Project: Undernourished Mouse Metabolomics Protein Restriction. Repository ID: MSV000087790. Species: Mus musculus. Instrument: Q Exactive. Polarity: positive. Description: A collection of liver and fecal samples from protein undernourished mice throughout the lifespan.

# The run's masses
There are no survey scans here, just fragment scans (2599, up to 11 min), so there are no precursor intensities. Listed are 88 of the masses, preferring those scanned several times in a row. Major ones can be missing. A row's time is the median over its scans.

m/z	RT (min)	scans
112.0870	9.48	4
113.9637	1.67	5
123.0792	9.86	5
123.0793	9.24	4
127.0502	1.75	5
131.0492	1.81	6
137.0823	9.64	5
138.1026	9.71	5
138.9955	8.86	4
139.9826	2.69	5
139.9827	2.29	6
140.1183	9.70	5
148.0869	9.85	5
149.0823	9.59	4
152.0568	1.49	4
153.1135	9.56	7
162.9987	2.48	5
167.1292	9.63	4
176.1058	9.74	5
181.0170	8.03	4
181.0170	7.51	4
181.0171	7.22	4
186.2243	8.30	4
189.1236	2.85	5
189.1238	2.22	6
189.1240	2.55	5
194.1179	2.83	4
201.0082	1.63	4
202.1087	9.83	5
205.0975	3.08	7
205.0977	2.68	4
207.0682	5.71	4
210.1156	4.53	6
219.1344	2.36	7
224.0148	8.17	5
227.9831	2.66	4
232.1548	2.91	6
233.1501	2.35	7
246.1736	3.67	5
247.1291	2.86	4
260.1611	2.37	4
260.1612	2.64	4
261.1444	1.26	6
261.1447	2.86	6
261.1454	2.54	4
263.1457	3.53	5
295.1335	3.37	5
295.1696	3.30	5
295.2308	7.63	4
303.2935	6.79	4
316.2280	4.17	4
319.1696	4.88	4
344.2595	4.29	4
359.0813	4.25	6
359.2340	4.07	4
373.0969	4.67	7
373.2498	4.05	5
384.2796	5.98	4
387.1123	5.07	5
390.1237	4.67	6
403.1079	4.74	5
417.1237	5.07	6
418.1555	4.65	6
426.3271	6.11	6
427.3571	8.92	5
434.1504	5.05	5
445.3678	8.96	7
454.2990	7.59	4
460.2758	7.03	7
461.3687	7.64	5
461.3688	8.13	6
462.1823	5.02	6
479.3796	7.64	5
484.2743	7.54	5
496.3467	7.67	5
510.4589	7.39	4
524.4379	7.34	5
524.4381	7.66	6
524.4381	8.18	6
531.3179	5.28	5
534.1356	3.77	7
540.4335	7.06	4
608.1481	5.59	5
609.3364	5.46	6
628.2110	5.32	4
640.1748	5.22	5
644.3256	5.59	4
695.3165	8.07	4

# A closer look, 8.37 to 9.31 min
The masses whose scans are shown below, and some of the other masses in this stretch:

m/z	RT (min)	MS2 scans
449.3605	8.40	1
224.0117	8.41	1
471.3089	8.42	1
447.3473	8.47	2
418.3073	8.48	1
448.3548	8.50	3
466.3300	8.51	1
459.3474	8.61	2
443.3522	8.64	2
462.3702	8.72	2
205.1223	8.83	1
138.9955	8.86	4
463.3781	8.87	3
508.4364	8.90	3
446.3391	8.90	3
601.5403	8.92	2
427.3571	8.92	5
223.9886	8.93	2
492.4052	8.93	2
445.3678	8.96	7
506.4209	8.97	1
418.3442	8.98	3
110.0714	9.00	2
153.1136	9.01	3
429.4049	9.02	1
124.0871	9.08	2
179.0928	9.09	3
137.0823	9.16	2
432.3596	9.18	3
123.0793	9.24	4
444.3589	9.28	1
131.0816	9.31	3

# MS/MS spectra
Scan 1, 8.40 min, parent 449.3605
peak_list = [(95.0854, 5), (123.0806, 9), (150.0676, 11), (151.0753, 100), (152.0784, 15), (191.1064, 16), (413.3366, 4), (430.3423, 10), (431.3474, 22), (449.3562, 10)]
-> C28H49O4+; most likely C28H48O4 as [M+H]+. No structure assigned. A better scan would help confirm this.
Fragment ions:
m/z 95.0854 C7H11+
m/z 123.0806 C8H11O+
m/z 150.0676 C9H10O2+•
m/z 151.0753 C9H11O2+
m/z 191.1064 C12H15O2+
m/z 430.3423 C28H46O3+•

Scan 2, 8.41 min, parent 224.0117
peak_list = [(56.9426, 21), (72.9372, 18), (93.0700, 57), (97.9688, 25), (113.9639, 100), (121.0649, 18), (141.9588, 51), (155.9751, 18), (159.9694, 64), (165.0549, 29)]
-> Likely inorganic or metal-containing ion.

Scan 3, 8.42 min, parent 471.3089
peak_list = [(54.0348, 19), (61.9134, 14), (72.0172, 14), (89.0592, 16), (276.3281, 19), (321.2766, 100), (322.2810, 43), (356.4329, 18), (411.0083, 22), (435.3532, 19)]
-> Ion formula probably C24H48KO6+. Another ion of the same compound would help confirm this.

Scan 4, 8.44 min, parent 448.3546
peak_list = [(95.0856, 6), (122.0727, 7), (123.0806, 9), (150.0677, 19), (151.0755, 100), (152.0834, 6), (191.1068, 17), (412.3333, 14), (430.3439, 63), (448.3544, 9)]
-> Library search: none. Formula candidates: C26H46N3O3+ 0.83. Top candidate: [M+H]+ of C26H45N3O3. Assuming C26H46N3O3+: fragment formulas: 430.3439 C26H44N3O2+, 412.3333 C26H42N3O+, 191.1068 C12H15O2+, 151.0755 C9H11O2+, 123.0806 C8H11O+, 95.0856 C7H11+. Losses from the precursor: H2O to 430.3439, 2 H2O to 412.3333.

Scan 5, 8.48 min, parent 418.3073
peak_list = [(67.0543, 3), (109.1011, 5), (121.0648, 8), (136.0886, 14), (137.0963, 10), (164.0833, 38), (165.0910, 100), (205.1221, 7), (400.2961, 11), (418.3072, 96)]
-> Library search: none. Formula candidates: C24H40N3O3+ 0.86. Top candidate: [M+H]+ of C24H39N3O3. Assuming C24H40N3O3+: assigned product ions: 400.2961 C24H38N3O2+, 205.1221 C13H17O2+, 165.0910 C10H13O2+, 137.0963 C9H13O+, 121.0648 C8H9O+, 109.1011 C8H13+. Losses from the precursor: H2O to 400.2961.

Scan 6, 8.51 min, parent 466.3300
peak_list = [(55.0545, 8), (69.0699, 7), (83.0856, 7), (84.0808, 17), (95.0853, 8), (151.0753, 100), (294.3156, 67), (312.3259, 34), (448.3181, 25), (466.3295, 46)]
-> A weak lead: LPE O-18:1, C23H48NO6P, [M+H]+.
Fragment ions:
m/z 55.0545 C4H7+
m/z 69.0699 C5H9+
m/z 83.0856 C6H11+
m/z 84.0808 C5H10N+
m/z 95.0853 C7H11+
m/z 151.0753 C9H11O2+
m/z 294.3156 C20H40N+
m/z 312.3259 C20H42NO+
m/z 448.3181 C23H47NO5P+
m/z 466.3295 C23H49NO6P+ (precursor)

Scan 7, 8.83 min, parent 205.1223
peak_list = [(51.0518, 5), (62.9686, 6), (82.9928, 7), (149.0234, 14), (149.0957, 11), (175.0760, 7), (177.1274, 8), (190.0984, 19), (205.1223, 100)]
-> Composition C13H17O2+; not identified further.
Chance of each structure for C13H16O2 [M+H]+:
6-methoxy-7,8-dimethyl-3,4-dihydro-2H-naphthalen-1-one, COc1cc2c(c(C)c1C)C(=O)CCC2: 0.15
1,3-dimethoxy-2-[(1E)-3-methylbuta-1,3-dienyl]benzene, C=C(C)C=Cc1c(OC)cccc1OC: 0.04
other: 0.81
Fragment ions:
m/z 149.0957 C10H13O+
m/z 175.0760 C11H11O2+
m/z 177.1274 C12H17O+
m/z 190.0984 C12H14O2+•
m/z 205.1223 C13H17O2+ (precursor)

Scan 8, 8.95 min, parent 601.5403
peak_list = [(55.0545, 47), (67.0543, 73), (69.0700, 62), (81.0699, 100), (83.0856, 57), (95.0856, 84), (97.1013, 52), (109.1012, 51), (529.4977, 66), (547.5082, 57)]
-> C36H73O6+; most likely C36H72O6 as [M+H]+. No structure assigned.
Fragment ions:
m/z 55.0545 C4H7+
m/z 67.0543 C5H7+
m/z 69.0700 C5H9+
m/z 81.0699 C6H9+
m/z 83.0856 C6H11+
m/z 95.0856 C7H11+
m/z 97.1013 C7H13+
m/z 109.1012 C8H13+
m/z 529.4977 C36H65O2+
m/z 547.5082 C36H67O3+

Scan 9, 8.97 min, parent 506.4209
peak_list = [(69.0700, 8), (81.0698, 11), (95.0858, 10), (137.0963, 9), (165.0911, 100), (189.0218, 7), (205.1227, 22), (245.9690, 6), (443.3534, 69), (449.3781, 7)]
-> Ion formula probably C31H56NO4+.
Fragment ions:
m/z 69.0700 C5H9+
m/z 81.0698 C6H9+
m/z 95.0858 C7H11+
m/z 137.0963 C9H13O+
m/z 165.0911 C10H13O2+
m/z 205.1227 C13H17O2+
m/z 443.3534 C29H47O3+

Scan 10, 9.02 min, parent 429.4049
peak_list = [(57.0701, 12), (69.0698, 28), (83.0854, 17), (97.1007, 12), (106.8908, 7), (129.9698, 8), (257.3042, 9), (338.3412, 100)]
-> Composition C25H53N2O3+; not identified further.
Fragment ions:
m/z 57.0701 C4H9+
m/z 69.0698 C5H9+
m/z 83.0854 C6H11+
m/z 97.1007 C7H13+
m/z 338.3412 C22H44NO+

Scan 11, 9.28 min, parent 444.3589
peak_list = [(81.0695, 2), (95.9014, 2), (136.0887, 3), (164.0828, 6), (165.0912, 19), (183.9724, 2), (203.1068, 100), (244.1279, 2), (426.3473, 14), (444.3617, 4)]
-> Ion C27H46N3O2+; neutral C27H45N3O2, RDBE 7; structure open.
Fragment ions:
m/z 165.0912 C10H13O2+
m/z 203.1068 C13H15O2+
m/z 426.3473 C27H44N3O+
m/z 444.3617 C27H46N3O2+ (precursor)

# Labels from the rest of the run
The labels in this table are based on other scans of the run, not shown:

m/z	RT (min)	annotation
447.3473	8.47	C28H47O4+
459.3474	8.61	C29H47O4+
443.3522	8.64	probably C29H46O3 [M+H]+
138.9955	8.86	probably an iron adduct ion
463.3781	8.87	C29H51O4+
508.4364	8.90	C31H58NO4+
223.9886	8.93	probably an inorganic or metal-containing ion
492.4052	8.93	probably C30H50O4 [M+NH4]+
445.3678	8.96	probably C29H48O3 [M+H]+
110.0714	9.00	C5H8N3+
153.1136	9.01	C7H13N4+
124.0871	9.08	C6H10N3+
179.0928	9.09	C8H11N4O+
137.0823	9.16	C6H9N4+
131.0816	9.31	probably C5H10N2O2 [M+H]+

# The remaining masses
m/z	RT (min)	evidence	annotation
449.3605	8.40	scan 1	probably C28H48O4 [M+H]+
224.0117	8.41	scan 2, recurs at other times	probably an inorganic or metal-containing ion (perhaps background, or a peak's tail)
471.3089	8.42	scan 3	tentatively C24H48KO6+
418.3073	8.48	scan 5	unlabelled
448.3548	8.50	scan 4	unlabelled
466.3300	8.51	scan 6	tentatively LPE O-18:1, C23H48NO6P [M+H]+
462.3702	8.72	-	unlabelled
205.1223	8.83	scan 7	C13H17O2+
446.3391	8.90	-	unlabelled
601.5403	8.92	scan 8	probably C36H72O6 [M+H]+
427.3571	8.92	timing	probably [M+H-H2O]+ of the molecule that gives 445.3678 (C29H48O3)
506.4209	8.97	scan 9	tentatively C31H56NO4+
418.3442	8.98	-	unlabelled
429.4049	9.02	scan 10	C25H53N2O3+
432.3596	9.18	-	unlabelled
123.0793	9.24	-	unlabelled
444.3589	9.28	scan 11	C27H46N3O2+

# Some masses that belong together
- At 8.96 min, 2 masses probably come from one molecule, C29H48O3: 445.3678 [M+H]+ and 427.3571 [M+H-H2O]+.